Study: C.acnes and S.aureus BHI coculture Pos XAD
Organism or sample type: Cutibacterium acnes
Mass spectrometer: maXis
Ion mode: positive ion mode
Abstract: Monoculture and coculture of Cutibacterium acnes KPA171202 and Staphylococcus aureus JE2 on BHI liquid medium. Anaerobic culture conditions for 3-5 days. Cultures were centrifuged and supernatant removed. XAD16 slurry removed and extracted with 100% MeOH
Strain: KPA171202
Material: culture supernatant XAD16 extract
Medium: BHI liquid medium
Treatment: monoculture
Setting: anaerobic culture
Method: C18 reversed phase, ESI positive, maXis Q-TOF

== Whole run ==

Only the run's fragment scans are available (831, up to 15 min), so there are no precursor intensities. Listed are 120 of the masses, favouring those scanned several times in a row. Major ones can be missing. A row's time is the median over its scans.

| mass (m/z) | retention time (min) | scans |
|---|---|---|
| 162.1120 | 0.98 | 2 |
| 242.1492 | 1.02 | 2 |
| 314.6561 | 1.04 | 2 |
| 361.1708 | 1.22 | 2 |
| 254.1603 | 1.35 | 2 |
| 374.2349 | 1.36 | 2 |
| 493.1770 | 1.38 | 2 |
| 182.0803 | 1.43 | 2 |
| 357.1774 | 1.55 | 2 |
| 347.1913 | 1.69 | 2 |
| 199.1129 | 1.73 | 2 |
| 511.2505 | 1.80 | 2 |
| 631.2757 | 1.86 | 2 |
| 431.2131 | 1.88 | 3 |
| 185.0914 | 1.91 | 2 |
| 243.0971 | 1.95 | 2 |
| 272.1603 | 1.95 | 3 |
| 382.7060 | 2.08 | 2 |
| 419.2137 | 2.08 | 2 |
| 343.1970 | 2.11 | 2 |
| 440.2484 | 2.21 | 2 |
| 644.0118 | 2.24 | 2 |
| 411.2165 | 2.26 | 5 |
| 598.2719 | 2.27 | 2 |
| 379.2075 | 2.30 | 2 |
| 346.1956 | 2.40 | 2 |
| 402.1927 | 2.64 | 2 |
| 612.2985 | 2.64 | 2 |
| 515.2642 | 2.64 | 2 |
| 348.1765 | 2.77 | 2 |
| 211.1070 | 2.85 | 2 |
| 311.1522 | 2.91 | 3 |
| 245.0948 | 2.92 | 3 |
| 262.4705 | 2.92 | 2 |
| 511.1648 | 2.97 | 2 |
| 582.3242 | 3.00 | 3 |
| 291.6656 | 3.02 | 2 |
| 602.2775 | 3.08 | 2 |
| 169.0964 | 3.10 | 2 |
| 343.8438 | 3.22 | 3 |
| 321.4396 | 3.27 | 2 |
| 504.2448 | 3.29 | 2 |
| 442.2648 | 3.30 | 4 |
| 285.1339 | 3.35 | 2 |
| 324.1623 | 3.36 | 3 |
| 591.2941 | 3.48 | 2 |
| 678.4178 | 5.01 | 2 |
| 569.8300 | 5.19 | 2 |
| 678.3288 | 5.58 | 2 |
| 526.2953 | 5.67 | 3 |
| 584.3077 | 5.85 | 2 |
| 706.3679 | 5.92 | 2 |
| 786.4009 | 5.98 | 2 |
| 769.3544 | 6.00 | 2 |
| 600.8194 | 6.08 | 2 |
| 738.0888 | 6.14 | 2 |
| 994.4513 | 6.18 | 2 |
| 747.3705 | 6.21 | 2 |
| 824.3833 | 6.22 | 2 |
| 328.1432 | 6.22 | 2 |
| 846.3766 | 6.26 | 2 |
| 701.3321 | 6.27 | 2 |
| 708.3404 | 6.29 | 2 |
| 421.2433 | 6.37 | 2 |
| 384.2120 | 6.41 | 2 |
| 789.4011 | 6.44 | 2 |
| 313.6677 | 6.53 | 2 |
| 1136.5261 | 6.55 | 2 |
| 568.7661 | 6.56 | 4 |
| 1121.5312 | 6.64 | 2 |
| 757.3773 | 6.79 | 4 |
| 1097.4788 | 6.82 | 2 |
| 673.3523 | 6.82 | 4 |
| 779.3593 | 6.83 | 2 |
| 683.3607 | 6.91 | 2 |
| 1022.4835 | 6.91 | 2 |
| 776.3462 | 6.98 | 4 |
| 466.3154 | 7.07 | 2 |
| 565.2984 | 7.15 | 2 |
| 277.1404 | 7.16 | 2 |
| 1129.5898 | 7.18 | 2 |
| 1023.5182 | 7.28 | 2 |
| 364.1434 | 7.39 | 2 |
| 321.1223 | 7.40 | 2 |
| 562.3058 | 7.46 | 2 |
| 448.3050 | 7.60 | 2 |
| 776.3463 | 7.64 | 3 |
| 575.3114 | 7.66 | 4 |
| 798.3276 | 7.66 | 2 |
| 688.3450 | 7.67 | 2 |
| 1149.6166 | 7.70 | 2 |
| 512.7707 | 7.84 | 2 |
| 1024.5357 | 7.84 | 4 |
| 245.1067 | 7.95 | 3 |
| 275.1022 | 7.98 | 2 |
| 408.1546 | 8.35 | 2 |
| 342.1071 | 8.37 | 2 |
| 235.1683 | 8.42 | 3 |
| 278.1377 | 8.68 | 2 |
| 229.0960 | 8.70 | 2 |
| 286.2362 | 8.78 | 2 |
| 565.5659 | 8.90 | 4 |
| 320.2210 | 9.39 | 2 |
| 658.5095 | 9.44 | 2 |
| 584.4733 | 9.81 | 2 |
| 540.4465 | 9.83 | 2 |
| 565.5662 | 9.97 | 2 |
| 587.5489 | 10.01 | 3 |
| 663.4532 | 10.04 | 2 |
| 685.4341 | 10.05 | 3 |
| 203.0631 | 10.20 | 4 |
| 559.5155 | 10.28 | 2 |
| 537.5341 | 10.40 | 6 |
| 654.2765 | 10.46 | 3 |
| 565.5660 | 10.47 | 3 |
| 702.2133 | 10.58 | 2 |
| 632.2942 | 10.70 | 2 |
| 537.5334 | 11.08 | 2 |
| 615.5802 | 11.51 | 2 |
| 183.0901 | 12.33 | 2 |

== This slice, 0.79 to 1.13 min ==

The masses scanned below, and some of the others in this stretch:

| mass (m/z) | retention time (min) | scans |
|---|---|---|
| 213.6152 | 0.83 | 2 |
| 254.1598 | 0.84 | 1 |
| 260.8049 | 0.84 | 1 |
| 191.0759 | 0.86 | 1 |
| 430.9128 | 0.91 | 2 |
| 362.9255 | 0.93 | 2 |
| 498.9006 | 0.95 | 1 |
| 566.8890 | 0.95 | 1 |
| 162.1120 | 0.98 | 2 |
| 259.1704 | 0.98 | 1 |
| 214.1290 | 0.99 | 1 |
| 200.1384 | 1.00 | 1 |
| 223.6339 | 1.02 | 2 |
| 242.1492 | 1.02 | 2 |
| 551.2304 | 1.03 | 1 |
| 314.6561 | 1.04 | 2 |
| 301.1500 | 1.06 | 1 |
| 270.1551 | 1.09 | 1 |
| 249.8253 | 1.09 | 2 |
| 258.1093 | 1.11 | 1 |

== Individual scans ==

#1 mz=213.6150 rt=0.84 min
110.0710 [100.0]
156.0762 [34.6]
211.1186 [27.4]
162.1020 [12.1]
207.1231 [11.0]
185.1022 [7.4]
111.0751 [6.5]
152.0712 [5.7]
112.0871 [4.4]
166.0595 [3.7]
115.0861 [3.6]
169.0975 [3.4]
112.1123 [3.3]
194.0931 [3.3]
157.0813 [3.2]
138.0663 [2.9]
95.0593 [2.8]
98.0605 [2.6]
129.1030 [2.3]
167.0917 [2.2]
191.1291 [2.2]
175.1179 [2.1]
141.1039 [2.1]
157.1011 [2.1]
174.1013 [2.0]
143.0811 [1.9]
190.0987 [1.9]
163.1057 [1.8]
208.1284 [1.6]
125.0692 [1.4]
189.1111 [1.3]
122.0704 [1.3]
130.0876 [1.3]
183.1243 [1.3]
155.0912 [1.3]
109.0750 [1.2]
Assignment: No confident formula. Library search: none.

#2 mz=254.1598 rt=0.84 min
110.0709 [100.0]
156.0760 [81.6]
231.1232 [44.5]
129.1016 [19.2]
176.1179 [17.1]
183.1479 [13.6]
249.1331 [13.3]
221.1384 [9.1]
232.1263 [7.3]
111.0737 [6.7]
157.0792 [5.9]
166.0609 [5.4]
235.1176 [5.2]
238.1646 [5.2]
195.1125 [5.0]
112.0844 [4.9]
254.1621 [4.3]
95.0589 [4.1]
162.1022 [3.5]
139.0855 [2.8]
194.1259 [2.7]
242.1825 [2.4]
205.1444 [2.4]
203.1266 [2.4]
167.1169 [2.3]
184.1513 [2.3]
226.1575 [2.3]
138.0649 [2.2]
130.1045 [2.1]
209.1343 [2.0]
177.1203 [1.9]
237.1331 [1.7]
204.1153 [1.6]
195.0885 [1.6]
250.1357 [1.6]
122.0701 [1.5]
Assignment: By mass alone: 156.0760 C6H10N3O2+, 129.1016 C6H13N2O+, 110.0709 C5H8N3+. No confident formula. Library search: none.

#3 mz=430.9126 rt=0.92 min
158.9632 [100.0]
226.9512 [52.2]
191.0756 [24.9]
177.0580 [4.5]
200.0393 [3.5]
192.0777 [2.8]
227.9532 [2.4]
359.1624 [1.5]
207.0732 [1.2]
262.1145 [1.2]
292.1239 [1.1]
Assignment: Likely salt cluster ion. Estimated probability 0.95.

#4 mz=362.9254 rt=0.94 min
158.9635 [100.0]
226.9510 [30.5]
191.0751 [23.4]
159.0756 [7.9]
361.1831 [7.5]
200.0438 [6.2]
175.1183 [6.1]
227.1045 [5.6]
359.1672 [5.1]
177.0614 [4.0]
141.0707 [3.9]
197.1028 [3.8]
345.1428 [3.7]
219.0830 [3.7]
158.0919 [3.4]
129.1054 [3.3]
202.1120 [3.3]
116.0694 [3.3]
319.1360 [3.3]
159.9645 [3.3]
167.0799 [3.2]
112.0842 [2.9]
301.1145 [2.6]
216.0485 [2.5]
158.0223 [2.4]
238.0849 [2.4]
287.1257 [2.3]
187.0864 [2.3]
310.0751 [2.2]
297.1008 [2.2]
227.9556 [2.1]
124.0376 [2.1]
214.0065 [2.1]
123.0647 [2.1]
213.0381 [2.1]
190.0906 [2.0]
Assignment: Likely salt cluster ion. Estimated probability 0.96.

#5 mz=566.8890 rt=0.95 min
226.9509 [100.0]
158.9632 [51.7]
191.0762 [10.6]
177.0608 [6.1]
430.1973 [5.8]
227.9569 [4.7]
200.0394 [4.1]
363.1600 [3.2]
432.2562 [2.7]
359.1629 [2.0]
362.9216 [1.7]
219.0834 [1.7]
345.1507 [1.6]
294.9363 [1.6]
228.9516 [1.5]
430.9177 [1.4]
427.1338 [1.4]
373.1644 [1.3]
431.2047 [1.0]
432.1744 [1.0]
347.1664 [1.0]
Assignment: Likely salt cluster ion. A better scan would help confirm this. Estimated probability 0.67.

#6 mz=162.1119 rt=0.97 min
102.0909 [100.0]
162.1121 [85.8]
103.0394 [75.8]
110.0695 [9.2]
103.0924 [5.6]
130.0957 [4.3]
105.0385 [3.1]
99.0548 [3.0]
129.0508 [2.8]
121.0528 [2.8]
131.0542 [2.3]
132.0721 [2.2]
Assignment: The ion is C7H16NO3+. A better scan would help confirm this. Estimated probability 0.98.
Peak assignments: m/z 102.0909 C5H12NO+ loss of C2H4O2 | m/z 103.0394 C4H7O3+ loss of C3H9N | m/z 162.1121 C7H16NO3+ (precursor)

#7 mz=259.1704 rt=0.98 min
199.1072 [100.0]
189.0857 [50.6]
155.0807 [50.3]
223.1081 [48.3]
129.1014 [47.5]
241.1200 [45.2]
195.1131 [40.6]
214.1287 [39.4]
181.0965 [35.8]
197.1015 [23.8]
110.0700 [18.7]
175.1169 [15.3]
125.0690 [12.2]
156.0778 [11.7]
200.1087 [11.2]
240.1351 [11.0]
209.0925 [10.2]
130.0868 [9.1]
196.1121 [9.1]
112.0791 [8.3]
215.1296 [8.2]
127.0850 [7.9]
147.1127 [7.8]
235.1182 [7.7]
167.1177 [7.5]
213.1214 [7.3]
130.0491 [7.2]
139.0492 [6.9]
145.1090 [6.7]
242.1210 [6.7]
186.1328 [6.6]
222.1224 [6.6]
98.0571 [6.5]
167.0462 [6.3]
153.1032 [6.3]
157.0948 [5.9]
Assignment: By mass alone: 110.0700 C5H8N3+. No confident formula. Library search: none.

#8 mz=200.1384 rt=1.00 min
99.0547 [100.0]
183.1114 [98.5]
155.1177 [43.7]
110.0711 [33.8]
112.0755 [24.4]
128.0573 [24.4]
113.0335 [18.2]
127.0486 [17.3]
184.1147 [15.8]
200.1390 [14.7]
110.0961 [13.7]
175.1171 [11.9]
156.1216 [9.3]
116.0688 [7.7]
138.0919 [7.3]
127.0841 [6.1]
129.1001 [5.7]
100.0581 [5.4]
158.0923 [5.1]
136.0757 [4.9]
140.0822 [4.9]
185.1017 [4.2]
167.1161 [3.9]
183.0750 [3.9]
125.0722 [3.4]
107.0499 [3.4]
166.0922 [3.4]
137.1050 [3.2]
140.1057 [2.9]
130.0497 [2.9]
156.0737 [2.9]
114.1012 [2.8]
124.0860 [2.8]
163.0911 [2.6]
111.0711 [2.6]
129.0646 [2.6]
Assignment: The ion is C9H18N3O2+. Estimated probability 0.98.
Peak assignments: m/z 99.0547 C4H7N2O+ | m/z 110.0711 C5H8N3+ loss of C4H10O2 | m/z 110.0961 C7H12N+ loss of C2H6N2O2 | m/z 112.0755 C6H10NO+ loss of C3H8N2O | m/z 113.0335 C4H5N2O2+ loss of C5H13N | m/z 127.0486 C5H7N2O2+ loss of C4H11N | m/z 136.0757 C8H10NO+ | m/z 155.1177 C8H15N2O+ loss of CH3NO | m/z 158.0923 C6H12N3O2+ loss of C3H6 | m/z 183.1114 C9H15N2O2+ loss of NH3 | m/z 200.1390 C9H18N3O2+ (precursor)
Structure candidates for C9H17N3O2 [M+H]+, most likely first: 3-(4-aminobutyl)-6-methylpiperazine-2,5-dione, CC1NC(=O)C(CCCCN)NC1=O 0.39 | something else 0.61

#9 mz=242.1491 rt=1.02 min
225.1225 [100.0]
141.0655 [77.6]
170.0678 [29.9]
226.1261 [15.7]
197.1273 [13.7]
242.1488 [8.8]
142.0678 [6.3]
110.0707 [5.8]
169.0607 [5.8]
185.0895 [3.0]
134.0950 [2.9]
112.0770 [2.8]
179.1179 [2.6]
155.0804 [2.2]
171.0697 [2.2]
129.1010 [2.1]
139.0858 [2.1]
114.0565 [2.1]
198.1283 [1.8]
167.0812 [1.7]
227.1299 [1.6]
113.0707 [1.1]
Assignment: Tentative composition C11H20N3O3+. Estimated probability 0.82.
Peak assignments: m/z 110.0707 C5H8N3+ | m/z 141.0655 C6H9N2O2+ | m/z 169.0607 C7H9N2O3+ loss of C4H11N | m/z 170.0678 C7H10N2O3+• | m/z 197.1273 C10H17N2O2+ loss of CH3NO | m/z 225.1225 C11H17N2O3+ loss of NH3 | m/z 242.1488 C11H20N3O3+ (precursor)
Structure candidates for C11H19N3O3 [M+H]+, most likely first: NCCCCC1NC(=O)C2CC(O)CN2C1=O (in silico) 0.11 | CC(C)CC1NC(=O)C(CCC(N)=O)NC1=O 0.08 | something else 0.81

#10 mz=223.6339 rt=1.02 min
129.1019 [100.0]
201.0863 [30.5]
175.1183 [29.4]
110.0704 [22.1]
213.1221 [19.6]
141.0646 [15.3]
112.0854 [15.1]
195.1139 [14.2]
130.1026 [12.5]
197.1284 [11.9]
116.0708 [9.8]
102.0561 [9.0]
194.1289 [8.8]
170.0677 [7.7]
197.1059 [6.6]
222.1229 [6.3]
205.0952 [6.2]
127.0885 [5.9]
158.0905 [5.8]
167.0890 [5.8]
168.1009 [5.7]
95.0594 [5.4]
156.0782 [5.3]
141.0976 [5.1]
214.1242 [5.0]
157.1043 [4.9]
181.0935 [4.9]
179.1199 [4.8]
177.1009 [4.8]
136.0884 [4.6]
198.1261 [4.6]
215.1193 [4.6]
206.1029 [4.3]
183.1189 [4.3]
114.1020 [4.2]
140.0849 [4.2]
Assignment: No confident formula. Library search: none.

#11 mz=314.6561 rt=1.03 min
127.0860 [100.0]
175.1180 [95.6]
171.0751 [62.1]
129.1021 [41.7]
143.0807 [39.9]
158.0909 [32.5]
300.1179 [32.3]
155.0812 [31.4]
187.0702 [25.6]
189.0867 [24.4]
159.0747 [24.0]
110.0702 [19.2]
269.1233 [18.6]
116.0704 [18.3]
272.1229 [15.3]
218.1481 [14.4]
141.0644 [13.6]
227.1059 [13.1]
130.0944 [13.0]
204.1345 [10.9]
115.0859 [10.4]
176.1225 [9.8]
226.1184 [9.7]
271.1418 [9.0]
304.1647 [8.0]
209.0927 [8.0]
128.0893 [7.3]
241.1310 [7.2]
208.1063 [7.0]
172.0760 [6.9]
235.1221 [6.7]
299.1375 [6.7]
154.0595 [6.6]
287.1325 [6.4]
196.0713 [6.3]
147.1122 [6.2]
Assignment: By mass alone: 110.0702 C5H8N3+. No confident formula. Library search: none.

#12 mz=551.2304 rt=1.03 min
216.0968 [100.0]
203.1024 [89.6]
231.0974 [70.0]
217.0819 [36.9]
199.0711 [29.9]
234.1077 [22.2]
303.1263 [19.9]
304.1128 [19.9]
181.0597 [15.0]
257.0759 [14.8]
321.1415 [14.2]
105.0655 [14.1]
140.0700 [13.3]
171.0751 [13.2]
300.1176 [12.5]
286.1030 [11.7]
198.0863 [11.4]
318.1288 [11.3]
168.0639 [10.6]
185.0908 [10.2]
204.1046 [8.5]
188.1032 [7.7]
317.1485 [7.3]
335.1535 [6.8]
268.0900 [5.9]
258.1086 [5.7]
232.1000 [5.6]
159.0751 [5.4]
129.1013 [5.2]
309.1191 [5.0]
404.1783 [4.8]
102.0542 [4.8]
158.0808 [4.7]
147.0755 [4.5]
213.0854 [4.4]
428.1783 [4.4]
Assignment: C20H35N6O12+; most likely C20H34N6O12 as [M+H]+. No structure assigned. Estimated probability 0.96. Class: Carboxylic acids and derivatives.
Peak assignments: m/z 102.0542 C4H8NO2+ | m/z 105.0655 C3H9N2O2+ | m/z 129.1013 C6H13N2O+ | m/z 140.0700 C7H10NO2+ | m/z 147.0755 C5H11N2O3+ | m/z 158.0808 C7H12NO3+ | m/z 159.0751 C6H11N2O3+ | m/z 168.0639 C8H10NO3+ | m/z 171.0751 C7H11N2O3+ | m/z 181.0597 C8H9N2O3+ | m/z 185.0908 C8H13N2O3+ | m/z 198.0863 C8H12N3O3+ | m/z 213.0854 C9H13N2O4+ | m/z 216.0968 C8H14N3O4+ | m/z 217.0819 C9H9N6O+ | m/z 231.0974 C10H11N6O+ | m/z 234.1077 C8H16N3O5+ | m/z 286.1030 C13H18O7+• | m/z 300.1176 C12H18N3O6+ | m/z 303.1263 C10H23O10+ | m/z 304.1128 C11H18N3O7+ | m/z 317.1485 C17H21N2O4+ | m/z 318.1288 C12H20N3O7+ | m/z 335.1535 C12H23N4O7+
Structure candidates for C20H34N6O12 [M+H]+, most likely first: CC(O)C(N)C(=O)NC(CCC(=O)O)C(=O)NC(CO)C(=O)NC(CCC(N)=O)C(=O)NC(CO)C(=O)O (in silico) 0.15 | something else 0.85

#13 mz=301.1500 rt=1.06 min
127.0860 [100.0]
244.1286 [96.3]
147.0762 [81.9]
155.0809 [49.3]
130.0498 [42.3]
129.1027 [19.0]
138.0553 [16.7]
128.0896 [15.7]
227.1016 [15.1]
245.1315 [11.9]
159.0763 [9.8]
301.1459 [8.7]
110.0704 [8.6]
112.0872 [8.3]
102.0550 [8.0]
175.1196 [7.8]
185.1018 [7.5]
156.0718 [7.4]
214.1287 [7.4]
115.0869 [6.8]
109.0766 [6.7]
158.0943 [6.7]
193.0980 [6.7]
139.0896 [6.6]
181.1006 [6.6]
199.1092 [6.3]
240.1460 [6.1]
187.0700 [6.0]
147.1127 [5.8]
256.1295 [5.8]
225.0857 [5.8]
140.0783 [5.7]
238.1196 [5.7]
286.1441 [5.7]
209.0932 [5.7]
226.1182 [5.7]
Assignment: C12H21N4O5+; most likely C12H20N4O5 as [M+H]+. No structure assigned. Estimated probability 0.96. Class: Polypeptides.
Peak assignments: m/z 102.0550 C4H8NO2+ | m/z 110.0704 C5H8N3+ | m/z 115.0869 C5H11N2O+ | m/z 127.0860 C6H11N2O+ | m/z 130.0498 C5H8NO3+ | m/z 147.0762 C5H11N2O3+ | m/z 147.1127 C6H15N2O2+ | m/z 155.0809 C7H11N2O2+ | m/z 159.0763 C6H11N2O3+ | m/z 185.1018 C7H13N4O2+ | m/z 187.0700 C7H11N2O4+ | m/z 225.0857 C10H13N2O4+ loss of C2H8N2O | m/z 226.1182 C10H16N3O3+ loss of C2H5NO2 | m/z 227.1016 C10H15N2O4+ loss of C2H6N2O | m/z 244.1286 C10H18N3O4+ loss of C2H3NO | m/z 301.1459 C12H21N4O5+ (precursor)
Structure candidates for C12H20N4O5 [M+H]+, most likely first: Gly-Pro-Gln, NCC(=O)N1CCCC1C(=O)NC(CCC(N)=O)C(=O)O 0.49 | something else 0.51

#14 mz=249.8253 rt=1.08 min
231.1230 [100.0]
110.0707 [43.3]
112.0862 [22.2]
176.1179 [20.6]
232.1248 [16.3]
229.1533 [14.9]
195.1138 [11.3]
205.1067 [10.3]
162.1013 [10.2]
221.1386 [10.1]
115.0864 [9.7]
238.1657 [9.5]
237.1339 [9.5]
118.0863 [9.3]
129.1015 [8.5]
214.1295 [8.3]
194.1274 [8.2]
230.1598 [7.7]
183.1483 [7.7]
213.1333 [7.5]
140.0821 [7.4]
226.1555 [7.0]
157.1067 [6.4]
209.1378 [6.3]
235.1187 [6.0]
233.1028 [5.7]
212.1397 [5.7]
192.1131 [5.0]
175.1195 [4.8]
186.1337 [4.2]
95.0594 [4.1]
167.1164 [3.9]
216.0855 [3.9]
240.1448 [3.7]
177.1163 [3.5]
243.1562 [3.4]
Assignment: No confident formula. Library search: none.

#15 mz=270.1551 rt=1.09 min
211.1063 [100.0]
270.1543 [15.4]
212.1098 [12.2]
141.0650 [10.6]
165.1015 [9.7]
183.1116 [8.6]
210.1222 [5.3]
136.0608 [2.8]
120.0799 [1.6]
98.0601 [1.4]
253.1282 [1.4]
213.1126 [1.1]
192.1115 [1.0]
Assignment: C11H20N5O3+; most likely C11H19N5O3 as [M+H]+. No structure assigned. Estimated probability 0.96. Class: Carboxylic acids and derivatives.
Peak assignments: m/z 141.0650 C6H9N2O2+ | m/z 165.1015 C9H13N2O+ | m/z 183.1116 C9H15N2O2+ loss of C2H5N3O | m/z 210.1222 C10H16N3O2+ loss of CH4N2O | m/z 211.1063 C10H15N2O3+ loss of CH5N3 | m/z 270.1543 C11H20N5O3+ (precursor)
Structure candidates for C11H19N5O3 [M+H]+, most likely first: N=C(N)NCCCC1NC(=O)C2CC(O)CN2C1=O (in silico) 0.15 | NC(N)=NCCCC1NC2CCC(C(=O)O)N2C1=O (in silico) 0.03 | something else 0.82

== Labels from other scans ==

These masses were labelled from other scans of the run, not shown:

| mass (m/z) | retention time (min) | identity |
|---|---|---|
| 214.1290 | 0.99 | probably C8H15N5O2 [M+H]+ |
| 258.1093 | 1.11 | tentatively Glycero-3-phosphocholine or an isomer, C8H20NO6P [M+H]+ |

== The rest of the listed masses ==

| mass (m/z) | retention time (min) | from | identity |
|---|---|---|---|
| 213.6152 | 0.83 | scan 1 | unlabelled |
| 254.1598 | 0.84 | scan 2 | unlabelled |
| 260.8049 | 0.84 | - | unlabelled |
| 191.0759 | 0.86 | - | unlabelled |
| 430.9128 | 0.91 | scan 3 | probably a salt cluster ion |
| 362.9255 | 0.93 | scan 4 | probably a salt cluster ion |
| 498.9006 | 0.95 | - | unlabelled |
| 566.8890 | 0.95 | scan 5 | probably a salt cluster ion |
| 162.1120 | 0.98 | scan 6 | probably C7H16NO3+ |
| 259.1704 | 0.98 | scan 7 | unlabelled |
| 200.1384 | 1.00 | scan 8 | C9H18N3O2+ |
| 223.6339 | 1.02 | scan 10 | unlabelled |
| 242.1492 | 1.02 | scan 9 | tentatively C11H20N3O3+ |
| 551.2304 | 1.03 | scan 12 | probably C20H34N6O12 [M+H]+ |
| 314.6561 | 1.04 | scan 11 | unlabelled |
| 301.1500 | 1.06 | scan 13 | probably C12H20N4O5 [M+H]+ |
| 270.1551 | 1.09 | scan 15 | probably C11H19N5O3 [M+H]+ |
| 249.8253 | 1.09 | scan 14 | unlabelled |